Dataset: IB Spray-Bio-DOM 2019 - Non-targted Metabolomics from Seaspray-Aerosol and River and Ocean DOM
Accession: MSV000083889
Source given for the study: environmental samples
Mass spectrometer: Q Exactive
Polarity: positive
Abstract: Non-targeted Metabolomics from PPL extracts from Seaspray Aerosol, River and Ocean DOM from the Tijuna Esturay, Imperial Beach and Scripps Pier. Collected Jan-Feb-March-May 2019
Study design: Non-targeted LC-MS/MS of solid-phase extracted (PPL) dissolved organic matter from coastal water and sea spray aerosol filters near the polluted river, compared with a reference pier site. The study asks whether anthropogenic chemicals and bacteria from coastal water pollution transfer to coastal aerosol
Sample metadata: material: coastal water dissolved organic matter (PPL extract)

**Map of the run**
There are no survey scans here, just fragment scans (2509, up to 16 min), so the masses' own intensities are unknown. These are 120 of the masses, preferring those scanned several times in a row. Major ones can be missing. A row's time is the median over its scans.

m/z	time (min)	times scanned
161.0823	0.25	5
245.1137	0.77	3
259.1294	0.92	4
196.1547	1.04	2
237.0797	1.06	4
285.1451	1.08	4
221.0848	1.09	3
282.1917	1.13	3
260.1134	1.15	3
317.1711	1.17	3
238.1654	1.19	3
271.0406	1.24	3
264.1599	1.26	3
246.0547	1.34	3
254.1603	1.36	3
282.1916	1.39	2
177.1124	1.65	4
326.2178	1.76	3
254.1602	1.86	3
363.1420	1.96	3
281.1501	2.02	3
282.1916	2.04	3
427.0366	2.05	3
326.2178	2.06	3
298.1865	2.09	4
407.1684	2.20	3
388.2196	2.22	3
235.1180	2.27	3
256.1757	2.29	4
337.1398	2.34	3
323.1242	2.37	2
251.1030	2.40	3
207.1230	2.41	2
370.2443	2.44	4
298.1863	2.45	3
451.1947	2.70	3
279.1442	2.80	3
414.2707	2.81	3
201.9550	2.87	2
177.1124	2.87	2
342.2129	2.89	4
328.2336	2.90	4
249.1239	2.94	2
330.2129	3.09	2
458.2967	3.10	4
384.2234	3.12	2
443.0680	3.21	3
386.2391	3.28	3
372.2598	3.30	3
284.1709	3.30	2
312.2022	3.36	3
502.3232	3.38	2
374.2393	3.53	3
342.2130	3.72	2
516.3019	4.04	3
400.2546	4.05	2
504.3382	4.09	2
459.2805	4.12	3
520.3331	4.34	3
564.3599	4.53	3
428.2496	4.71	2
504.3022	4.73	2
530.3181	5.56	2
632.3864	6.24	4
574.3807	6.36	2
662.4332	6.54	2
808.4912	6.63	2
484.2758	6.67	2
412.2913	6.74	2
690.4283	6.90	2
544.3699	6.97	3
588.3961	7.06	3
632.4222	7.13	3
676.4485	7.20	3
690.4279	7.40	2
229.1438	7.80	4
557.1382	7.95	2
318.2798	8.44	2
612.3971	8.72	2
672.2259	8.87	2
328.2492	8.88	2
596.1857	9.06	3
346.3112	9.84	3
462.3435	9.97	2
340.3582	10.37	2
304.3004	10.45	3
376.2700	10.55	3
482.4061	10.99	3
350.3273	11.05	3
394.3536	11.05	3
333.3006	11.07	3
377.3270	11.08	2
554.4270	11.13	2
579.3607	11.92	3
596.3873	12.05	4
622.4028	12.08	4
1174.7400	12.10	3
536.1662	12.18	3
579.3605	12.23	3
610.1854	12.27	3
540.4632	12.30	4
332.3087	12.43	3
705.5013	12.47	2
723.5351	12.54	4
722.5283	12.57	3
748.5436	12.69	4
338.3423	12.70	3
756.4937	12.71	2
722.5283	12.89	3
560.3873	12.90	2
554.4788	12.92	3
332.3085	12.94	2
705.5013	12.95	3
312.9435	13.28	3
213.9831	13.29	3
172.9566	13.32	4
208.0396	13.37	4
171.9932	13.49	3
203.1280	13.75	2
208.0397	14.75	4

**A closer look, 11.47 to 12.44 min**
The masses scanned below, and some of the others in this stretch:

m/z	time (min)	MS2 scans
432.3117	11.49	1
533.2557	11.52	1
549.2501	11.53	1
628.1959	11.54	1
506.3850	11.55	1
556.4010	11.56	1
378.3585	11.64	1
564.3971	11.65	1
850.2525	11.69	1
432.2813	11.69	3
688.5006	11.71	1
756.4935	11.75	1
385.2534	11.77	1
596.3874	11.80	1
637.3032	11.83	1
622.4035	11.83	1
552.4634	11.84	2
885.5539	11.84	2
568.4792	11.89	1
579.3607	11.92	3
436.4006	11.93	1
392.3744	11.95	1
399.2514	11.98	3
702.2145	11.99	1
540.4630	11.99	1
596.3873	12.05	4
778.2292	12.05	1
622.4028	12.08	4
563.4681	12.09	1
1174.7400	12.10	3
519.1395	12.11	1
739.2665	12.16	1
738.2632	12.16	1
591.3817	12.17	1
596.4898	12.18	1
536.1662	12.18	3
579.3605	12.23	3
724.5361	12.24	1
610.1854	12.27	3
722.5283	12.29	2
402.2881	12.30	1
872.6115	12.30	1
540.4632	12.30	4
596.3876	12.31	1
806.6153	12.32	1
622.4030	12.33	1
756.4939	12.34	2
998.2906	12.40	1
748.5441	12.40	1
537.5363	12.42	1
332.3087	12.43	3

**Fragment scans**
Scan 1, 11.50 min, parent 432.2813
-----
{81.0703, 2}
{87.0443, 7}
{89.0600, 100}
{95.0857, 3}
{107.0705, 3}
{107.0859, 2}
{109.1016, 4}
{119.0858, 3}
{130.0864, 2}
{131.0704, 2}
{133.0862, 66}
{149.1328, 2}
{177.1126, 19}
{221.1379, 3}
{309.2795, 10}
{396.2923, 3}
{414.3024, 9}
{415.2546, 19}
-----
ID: Nonaethylene glycol, OCCOCCOCCOCCOCCOCCOCCOCCOCCO or a close isomer (C18H38O10, [M+NH4]+). (p = 0.92). Class: Organooxygen compounds.
Structure candidates for C18H38O10 [M+NH4]+, most likely first: Nonaethylene glycol, OCCOCCOCCOCCOCCOCCOCCOCCOCCO 0.43; none of these 0.57
Peak formulas, by exact mass: 87.0443 C4H7O2+; 89.0600 C4H9O2+; 177.1126 C8H17O4+; 415.2546 C18H39O10+ (loss of NH3)

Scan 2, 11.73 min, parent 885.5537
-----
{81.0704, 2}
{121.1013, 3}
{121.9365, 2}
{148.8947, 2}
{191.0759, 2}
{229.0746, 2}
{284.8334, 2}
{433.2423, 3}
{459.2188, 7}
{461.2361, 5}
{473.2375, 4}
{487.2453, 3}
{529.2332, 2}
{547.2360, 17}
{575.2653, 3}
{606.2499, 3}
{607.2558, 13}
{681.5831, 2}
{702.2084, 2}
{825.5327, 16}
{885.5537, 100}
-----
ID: Likely formula C55H72N4O6 ([M+H]+, ion C55H73N4O6+). (p = 0.82). Class: Tetrapyrroles and derivatives.
Structure candidates for C55H72N4O6 [M+H]+, most likely first: Pheophytin-b, C=Cc1c(C)c2cc3nc(c4c5[nH]c(cc6nc(cc1[nH]2)C(C=O)=C6CC)c(C)c5C(=O)C4C(=O)OC)C(CCC(=O)OCC=C(C)CCCC(C)CCCC(C)CCCC(C)C)C3C 0.18; C=CC1=C(C)C2=NC1=CC1=NC(=CC3=NC4=C(C5=NC(=C2)C(C)C5CCC(=O)OCC=C(C)CCCC(C)CCCC(C)CCCC(C)C)C(O)(C(=O)OC)C(=O)C4=C3C)C(CC)=C1C 0.09; CCC1=C(C)c2cc3[nH]c(cc4nc(c5c6[nH]c(cc1n2)c(C)c6C(O)=C5C(=O)OC)C(CCC(=O)OCC=C(C)CCCC(C)CCCC(C)CCCC(C)C)=C4C)c(C)c3C(C)=O 0.08; C=CC1=C(C=O)c2cc3[nH]c(c4c5[nH]c(cc6nc(cc1n2)C(C)=C6CC)c(C)c5C(O)=C4C(=O)OC)C(CCC(=O)OCC=C(C)CCCC(C)CCCC(C)CCCC(C)C)C3C 0.05; C=CC1=C(C)C2=NC1=CC1=NC(=CC3=NC4=C(C5=NC(=C2)C(C)C5CC(O)C(=O)OCC=C(C)CCCC(C)CCCC(C)CCCC(C)C)C(C(=O)OC)C(=O)C4=C3C)C(CC)=C1C 0.04; none of these 0.56
Peak formulas, by exact mass: 81.0704 C6H9+; 121.1013 C9H13+; 229.0746 C13H11NO3+•; 461.2361 C32H31NO2+•; 529.2332 C31H33N2O6+; 547.2360 C33H31N4O4+; 575.2653 C35H35N4O4+; 606.2499 C35H34N4O6+•; 607.2558 C35H35N4O6+; 825.5327 C53H69N4O4+ (loss of C2H4O2); 885.5537 C55H73N4O6+ precursor

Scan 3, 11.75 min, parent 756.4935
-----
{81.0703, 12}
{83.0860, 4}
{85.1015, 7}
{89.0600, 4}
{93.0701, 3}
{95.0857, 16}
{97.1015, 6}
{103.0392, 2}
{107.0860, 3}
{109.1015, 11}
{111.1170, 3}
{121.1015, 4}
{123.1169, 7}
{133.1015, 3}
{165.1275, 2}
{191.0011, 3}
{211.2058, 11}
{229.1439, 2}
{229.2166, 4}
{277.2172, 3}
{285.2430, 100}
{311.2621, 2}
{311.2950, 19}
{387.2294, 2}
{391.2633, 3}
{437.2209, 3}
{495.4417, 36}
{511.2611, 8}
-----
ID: SQDG 14:0_14:0, C37H70O12S, [M+NH4]+; sulfoquinovosyldiacylglycerol by its class-specific fragments.
Peak formulas, by exact mass: 81.0703 C6H9+; 85.1015 C6H13+; 89.0600 C4H9O2+; 95.0857 C7H11+; 97.1015 C7H13+; 109.1015 C8H13+; 123.1169 C9H15+; 211.2058 C14H27O+; 229.2166 C14H29O2+; 285.2430 C17H33O3+; 311.2950 C20H39O2+; 495.4417 C31H59O4+

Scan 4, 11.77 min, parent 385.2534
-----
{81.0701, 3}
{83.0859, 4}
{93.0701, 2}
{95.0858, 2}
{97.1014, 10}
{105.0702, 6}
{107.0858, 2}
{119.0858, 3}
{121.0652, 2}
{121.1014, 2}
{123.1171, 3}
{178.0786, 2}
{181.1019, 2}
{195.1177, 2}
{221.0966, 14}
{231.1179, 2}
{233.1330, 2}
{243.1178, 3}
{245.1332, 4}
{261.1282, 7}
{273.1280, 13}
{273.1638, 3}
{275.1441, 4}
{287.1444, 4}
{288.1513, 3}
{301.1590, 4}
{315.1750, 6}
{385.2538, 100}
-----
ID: Candidate ion formulas, none certain: C28H33O+ 0.88. Under C28H33O+: fragments: 315.1750 C23H23O+, 301.1590 C22H21O+, 287.1444 C21H19O+, 275.1441 C20H19O+, 273.1638 C21H21+, 273.1280 C20H17O+, 261.1282 C19H17O+, 245.1332 C19H17+, 243.1178 C19H15+, 233.1330 C18H17+, 231.1179 C18H15+, 221.0966 C16H13O+, 195.1177 C15H15+, 181.1019 C14H13+, 123.1171 C9H15+, 121.1014 C9H13+, 121.0652 C8H9O+, 119.0858 C9H11+, 107.0858 C8H11+, 105.0702 C8H9+, 97.1014 C7H13+, 95.0858 C7H11+, 93.0701 C7H9+, 83.0859 C6H11+, 81.0701 C6H9+.

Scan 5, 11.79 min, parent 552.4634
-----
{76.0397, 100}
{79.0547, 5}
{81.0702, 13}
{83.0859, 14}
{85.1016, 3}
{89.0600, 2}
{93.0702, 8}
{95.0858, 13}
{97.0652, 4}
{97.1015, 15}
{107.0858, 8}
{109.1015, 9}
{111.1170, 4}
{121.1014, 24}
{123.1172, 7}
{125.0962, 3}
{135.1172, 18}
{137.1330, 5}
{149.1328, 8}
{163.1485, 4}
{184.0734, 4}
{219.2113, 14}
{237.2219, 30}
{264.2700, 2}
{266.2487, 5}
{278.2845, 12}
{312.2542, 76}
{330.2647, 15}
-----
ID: Composition C33H62NO5+; not identified further. (p = 1.00). Class: Carboxylic acids and derivatives.
Peak formulas, by exact mass: 76.0397 C2H6NO2+; 79.0547 C6H7+; 81.0702 C6H9+; 83.0859 C6H11+; 93.0702 C7H9+; 95.0858 C7H11+; 97.1015 C7H13+; 107.0858 C8H11+; 109.1015 C8H13+; 111.1170 C8H15+; 121.1014 C9H13+; 123.1172 C9H15+; 135.1172 C10H15+; 137.1330 C10H17+; 149.1328 C11H17+; 163.1485 C12H19+; 219.2113 C16H27+; 237.2219 C16H29O+; 266.2487 C17H32NO+; 278.2845 C19H36N+; 312.2542 C18H34NO3+; 330.2647 C18H36NO4+

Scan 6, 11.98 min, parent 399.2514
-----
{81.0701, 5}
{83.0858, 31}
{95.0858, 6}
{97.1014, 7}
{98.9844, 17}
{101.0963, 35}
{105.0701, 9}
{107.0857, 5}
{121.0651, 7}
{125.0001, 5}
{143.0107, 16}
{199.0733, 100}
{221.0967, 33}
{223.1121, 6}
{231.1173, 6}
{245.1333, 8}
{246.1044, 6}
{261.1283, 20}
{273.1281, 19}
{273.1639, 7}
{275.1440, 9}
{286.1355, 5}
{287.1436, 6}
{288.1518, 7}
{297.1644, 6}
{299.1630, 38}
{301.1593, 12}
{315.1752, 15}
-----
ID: [M+H]+ of C18H39O7P; best candidate, uncertain: Tri(butoxyethyl)phosphate, CCCCOCCOP(=O)(OCCOCCCC)OCCOCCCC. (p = 0.62). Class: Organic phosphoric acids and derivatives.
Structure candidates for C18H39O7P [M+H]+, most likely first: Tri(butoxyethyl)phosphate, CCCCOCCOP(=O)(OCCOCCCC)OCCOCCCC 0.62; tris(3-hydroxyhexyl) phosphate, CCCC(O)CCOP(=O)(OCCC(O)CCC)OCCC(O)CCC 0.04; tris[1-(2-methylpropoxy)ethyl] phosphate, CC(C)COC(C)OP(=O)(OC(C)OCC(C)C)OC(C)OCC(C)C 0.03; none of these 0.31
Peak formulas, by exact mass: 81.0701 C6H9+; 83.0858 C6H11+; 95.0858 C7H11+; 97.1014 C7H13+; 98.9844 H4O4P+; 101.0963 C6H13O+; 105.0701 C8H9+; 107.0857 C8H11+; 121.0651 C8H9O+; 125.0001 C2H6O4P+; 143.0107 C2H8O5P+; 199.0733 C6H16O5P+; 299.1630 C12H28O6P+

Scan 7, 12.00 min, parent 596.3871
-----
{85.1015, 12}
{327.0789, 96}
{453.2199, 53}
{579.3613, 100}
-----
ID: Likely formula C36H51O4P ([M+NH4]+, ion C36H55NO4P+). (p = 0.77). Class: Organic phosphoric acids and derivatives.
Peak formulas, by exact mass: 85.1015 C6H13+; 327.0789 C18H16O4P+; 453.2199 C27H34O4P+; 579.3613 C36H52O4P+ (loss of NH3)

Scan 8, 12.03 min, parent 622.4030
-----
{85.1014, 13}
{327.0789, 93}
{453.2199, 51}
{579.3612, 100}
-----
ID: Candidate ion formulas, none certain: C38H57NO4P+ 0.18. Low-mass fragments fit 85.1014 C6H13+.

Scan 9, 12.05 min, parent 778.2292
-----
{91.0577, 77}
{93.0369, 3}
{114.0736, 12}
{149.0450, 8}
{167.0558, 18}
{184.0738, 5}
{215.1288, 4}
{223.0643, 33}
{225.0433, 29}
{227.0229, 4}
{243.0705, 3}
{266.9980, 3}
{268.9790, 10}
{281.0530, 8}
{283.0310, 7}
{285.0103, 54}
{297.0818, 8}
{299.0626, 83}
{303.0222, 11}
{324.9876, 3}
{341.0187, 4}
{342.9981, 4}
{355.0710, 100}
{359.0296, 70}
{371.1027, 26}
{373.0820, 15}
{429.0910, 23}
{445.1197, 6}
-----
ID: Likely siloxane background ion. (p = 0.95)

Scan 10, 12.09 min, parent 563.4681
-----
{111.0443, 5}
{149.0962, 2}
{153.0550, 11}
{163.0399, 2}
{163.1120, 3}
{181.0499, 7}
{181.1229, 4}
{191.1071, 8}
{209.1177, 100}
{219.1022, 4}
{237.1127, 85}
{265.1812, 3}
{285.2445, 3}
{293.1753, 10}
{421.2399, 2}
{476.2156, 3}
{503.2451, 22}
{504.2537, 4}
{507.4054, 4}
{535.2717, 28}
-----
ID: Tentative composition C35H63O5+. (p = 0.53).
Peak formulas, by exact mass: 111.0443 C6H7O2+; 153.0550 C8H9O3+; 181.0499 C9H9O4+; 191.1071 C12H15O2+; 209.1177 C12H17O3+; 237.1127 C13H17O4+; 293.1753 C17H25O4+

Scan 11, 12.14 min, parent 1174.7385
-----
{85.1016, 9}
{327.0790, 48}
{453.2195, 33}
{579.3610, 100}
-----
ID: Appears at about the same time as scan 7, and the two masses fit one molecule, C36H51O4P, as [M+NH4]+ there and [2M+NH4]+ here. So this ion is probably C72H106NO8P2+.

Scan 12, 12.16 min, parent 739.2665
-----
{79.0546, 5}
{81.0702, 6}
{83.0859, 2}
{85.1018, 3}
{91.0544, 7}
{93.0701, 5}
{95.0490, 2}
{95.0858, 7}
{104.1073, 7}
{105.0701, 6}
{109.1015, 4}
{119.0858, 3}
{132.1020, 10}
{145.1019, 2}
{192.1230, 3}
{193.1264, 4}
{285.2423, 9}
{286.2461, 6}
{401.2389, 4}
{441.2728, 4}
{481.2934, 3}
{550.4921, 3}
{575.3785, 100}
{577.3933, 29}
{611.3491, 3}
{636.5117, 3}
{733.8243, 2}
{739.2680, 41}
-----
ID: Low-mass fragments fit 132.1020 C6H14NO2+, 105.0701 C8H9+, 104.1073 C5H14NO+, 95.0858 C7H11+, 91.0544 C7H7+, 81.0702 C6H9+.

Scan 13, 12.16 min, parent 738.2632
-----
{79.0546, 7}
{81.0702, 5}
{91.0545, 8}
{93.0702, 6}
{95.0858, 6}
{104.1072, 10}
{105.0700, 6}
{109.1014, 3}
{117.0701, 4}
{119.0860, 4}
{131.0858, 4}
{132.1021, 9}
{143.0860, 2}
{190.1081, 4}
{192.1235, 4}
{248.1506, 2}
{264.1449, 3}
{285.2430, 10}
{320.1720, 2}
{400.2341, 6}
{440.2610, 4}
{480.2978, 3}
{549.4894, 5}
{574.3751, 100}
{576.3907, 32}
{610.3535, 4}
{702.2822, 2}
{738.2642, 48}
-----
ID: Low-mass fragments fit 132.1021 C6H14NO2+, 105.0700 C8H9+, 104.1072 C5H14NO+, 95.0858 C7H11+, 93.0702 C7H9+, 91.0545 C7H7+, 79.0546 C6H7+.

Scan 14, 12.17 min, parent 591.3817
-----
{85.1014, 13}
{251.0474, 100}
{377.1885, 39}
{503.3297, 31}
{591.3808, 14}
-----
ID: Candidate ion formulas, none certain: C34H56O6P+ 0.72. If right, neutral C34H55O6P, [M+H]+. Under C34H56O6P+: assigned product ions: 503.3297 C30H48O4P+, 377.1885 C21H30O4P+, 251.0474 C12H12O4P+, 85.1014 C6H13+.

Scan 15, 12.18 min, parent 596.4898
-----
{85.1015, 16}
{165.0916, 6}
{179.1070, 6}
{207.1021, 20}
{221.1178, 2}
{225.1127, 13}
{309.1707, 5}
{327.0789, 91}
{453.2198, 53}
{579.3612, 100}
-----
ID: Tentative composition C35H66NO6+. Another ion of the same compound would help confirm this. Some main peaks are unassigned, so the spectrum may be mixed.

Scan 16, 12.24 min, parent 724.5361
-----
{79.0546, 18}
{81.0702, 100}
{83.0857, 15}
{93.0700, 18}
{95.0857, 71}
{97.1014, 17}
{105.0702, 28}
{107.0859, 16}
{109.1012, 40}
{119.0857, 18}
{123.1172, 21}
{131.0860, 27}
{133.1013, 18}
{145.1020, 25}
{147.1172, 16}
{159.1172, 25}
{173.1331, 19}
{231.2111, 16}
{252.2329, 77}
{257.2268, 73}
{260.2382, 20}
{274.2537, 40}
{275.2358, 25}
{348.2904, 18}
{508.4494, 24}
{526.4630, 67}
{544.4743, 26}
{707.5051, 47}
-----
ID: Likely the lipid HexCer 35:4;O3 (C41H73NO9, [M+H]+). (p = 0.80).
Peak formulas, by exact mass: 79.0546 C6H7+; 81.0702 C6H9+; 83.0857 C6H11+; 93.0700 C7H9+; 95.0857 C7H11+; 97.1014 C7H13+; 105.0702 C8H9+; 107.0859 C8H11+; 109.1012 C8H13+; 119.0857 C9H11+; 123.1172 C9H15+; 131.0860 C10H11+; 145.1020 C11H13+; 147.1172 C11H15+; 159.1172 C12H15+; 173.1331 C13H17+; 231.2111 C17H27+; 252.2329 C16H30NO+; 257.2268 C19H29+; 260.2382 C18H30N+; 274.2537 C19H32N+; 348.2904 C22H38NO2+; 526.4630 C35H60NO2+; 544.4743 C35H62NO3+

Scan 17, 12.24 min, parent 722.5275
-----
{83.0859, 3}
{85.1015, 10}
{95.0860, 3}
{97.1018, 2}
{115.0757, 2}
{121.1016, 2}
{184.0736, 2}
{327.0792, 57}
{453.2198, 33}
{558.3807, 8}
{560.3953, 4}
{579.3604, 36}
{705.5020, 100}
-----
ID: Tentative composition C45H73NO4P+. (p = 0.51).
Structure candidates for C45H69O4P [M+NH4]+, most likely first: tris(4-nonylphenyl) phosphate, CCCCCCCCCc1ccc(OP(=O)(Oc2ccc(CCCCCCCCC)cc2)Oc2ccc(CCCCCCCCC)cc2)cc1 0.20; tris(2-nonylphenyl) phosphate, CCCCCCCCCc1ccccc1OP(=O)(Oc1ccccc1CCCCCCCCC)Oc1ccccc1CCCCCCCCC 0.05; (3-nonylphenyl) bis(4-nonylphenyl) phosphate, CCCCCCCCCc1ccc(OP(=O)(Oc2ccc(CCCCCCCCC)cc2)Oc2cccc(CCCCCCCCC)c2)cc1 0.03; CC(C)CCCCCCc1ccc(OP(=O)(Oc2ccc(CCCCCCC(C)C)cc2)Oc2ccc(CCCCCCC(C)C)cc2)cc1 (in silico) 0.03; none of these 0.69
Peak formulas, by exact mass: 85.1015 C6H13+; 327.0792 C18H16O4P+; 453.2198 C27H34O4P+; 579.3604 C36H52O4P+; 705.5020 C45H70O4P+ (loss of NH3)

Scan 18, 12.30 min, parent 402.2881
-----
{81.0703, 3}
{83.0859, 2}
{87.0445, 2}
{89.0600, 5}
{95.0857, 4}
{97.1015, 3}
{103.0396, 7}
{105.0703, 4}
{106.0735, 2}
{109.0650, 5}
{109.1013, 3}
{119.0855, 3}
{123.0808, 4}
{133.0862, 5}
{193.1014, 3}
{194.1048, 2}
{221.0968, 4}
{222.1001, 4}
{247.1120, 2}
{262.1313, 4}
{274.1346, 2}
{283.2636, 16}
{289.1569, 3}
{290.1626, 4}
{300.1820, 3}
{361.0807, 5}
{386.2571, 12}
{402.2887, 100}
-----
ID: Low-mass fragments fit 123.0808 C8H11O+, 119.0855 C9H11+, 109.1013 C8H13+, 109.0650 C7H9O+, 105.0703 C8H9+, 103.0396 C4H7O3+, 97.1015 C7H13+, 95.0857 C7H11+, 89.0600 C4H9O2+, 87.0445 C4H7O2+, 83.0859 C6H11+, 81.0703 C6H9+. Possible markers: 89.0600 (polyethylene glycol unit).

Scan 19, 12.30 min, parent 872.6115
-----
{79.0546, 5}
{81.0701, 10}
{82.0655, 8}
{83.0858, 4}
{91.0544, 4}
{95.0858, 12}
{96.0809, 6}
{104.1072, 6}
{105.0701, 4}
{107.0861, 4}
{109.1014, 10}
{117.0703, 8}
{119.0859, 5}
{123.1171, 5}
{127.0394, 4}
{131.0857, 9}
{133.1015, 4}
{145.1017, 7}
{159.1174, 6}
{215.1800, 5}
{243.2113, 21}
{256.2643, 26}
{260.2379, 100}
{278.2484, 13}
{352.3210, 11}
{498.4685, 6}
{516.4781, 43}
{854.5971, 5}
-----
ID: Low-mass fragments fit 159.1174 C12H15+, 145.1017 C11H13+, 131.0857 C10H11+, 123.1171 C9H15+, 119.0859 C9H11+, 117.0703 C9H9+, 109.1014 C8H13+, 104.1072 C5H14NO+, 96.0809 C6H10N+, 95.0858 C7H11+, 82.0655 C5H8N+, 81.0701 C6H9+.

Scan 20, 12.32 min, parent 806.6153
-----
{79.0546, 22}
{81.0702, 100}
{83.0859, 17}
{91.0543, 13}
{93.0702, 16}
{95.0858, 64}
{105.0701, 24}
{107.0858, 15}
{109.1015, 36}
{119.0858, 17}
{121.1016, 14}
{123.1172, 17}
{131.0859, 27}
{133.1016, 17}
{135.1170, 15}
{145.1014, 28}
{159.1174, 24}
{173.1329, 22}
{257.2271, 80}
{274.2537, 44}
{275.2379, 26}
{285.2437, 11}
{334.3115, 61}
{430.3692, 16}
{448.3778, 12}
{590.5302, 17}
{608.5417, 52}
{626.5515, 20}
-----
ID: A weak lead: HexCer 41:5;O3, C47H83NO9, [M+H]+. (p = 0.69).
Peak formulas, by exact mass: 79.0546 C6H7+; 81.0702 C6H9+; 83.0859 C6H11+; 91.0543 C7H7+; 93.0702 C7H9+; 95.0858 C7H11+; 105.0701 C8H9+; 107.0858 C8H11+; 109.1015 C8H13+; 119.0858 C9H11+; 121.1016 C9H13+; 123.1172 C9H15+; 131.0859 C10H11+; 135.1170 C10H15+; 145.1014 C11H13+; 159.1174 C12H15+; 173.1329 C13H17+; 257.2271 C19H29+; 274.2537 C19H32N+; 275.2379 C19H31O+; 285.2437 C17H33O3+; 334.3115 C22H40NO+; 430.3692 C28H48NO2+; 608.5417 C41H70NO2+; 626.5515 C41H72NO3+

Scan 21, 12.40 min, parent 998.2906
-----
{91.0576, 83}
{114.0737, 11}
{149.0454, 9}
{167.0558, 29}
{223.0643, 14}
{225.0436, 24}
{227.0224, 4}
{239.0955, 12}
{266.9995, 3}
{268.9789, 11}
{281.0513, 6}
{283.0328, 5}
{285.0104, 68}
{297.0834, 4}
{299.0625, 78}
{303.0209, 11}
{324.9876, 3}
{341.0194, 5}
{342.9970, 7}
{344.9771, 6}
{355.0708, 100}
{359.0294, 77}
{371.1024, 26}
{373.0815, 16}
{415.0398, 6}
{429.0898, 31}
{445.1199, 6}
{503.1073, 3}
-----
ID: Likely siloxane background ion. (p = 0.95)

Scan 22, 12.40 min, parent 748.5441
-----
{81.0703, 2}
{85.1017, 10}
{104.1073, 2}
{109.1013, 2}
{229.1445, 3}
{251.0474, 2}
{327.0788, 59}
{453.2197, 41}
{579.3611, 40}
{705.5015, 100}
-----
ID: Candidate ion formulas, none certain: C47H75NO4P+ 0.22. Low-mass fragments fit 85.1017 C6H13+.

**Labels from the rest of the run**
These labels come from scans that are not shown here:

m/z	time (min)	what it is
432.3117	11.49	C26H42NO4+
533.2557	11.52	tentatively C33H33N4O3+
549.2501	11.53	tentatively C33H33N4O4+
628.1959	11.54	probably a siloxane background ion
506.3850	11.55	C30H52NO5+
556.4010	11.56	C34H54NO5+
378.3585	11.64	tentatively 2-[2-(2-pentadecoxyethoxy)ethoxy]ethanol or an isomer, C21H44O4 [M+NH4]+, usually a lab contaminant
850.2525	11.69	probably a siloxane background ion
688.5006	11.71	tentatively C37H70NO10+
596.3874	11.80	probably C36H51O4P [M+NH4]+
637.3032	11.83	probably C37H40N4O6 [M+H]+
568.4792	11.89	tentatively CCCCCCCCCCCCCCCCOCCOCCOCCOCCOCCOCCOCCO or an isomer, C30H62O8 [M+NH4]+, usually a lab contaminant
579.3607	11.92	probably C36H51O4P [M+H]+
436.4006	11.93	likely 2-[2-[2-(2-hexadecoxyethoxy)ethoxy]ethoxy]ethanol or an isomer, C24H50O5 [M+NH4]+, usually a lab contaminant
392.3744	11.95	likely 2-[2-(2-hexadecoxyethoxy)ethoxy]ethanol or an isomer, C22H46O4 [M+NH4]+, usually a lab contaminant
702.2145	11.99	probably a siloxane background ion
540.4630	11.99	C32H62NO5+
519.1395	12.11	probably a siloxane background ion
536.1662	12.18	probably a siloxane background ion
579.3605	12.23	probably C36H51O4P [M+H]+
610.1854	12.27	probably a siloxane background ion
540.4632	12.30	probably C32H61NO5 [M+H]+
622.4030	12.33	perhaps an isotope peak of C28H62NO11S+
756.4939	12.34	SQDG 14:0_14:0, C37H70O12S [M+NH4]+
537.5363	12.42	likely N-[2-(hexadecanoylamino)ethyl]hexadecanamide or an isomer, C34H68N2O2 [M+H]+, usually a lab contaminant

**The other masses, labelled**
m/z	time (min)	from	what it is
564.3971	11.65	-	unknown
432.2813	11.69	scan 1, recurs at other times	Nonaethylene glycol or an isomer, C18H38O10 [M+NH4]+, usually a lab contaminant (perhaps background, or a peak's tail)
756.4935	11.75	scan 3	SQDG 14:0_14:0, C37H70O12S [M+NH4]+
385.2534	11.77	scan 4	unknown
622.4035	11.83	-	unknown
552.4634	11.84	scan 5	C33H62NO5+
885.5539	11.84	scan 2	probably C55H72N4O6 [M+H]+
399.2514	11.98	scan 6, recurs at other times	tentatively Tri(butoxyethyl)phosphate, C18H39O7P [M+H]+, usually a lab contaminant (perhaps background, or a peak's tail)
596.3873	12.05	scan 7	probably C36H51O4P [M+NH4]+
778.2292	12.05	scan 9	probably a siloxane background ion
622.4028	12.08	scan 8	unknown
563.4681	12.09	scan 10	tentatively C35H63O5+
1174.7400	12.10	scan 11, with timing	probably [2M+NH4]+ of the molecule that gives 596.3873 (C36H51O4P)
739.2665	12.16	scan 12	unknown
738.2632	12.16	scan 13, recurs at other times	unknown (perhaps background, or a peak's tail)
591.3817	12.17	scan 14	unknown
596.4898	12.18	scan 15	tentatively C35H66NO6+ (the spectrum may be mixed)
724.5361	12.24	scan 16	likely HexCer 35:4;O3, C41H73NO9 [M+H]+
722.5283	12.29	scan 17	tentatively C45H73NO4P+
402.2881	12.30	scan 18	unknown
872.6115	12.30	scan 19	unknown
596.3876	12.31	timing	probably [M+NH4]+ of the molecule that gives 579.3605 (C36H51O4P)
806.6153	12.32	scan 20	tentatively HexCer 41:5;O3, C47H83NO9 [M+H]+
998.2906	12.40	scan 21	probably a siloxane background ion
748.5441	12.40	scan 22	unknown
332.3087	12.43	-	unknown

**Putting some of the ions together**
- At 12.05 min, 2 masses probably come from one molecule, C36H51O4P: 596.3873 [M+NH4]+ and 1174.7400 [2M+NH4]+.
- At 12.23 min, 2 masses probably come from one molecule, C36H51O4P: 579.3605 [M+H]+ and 596.3876 [M+NH4]+.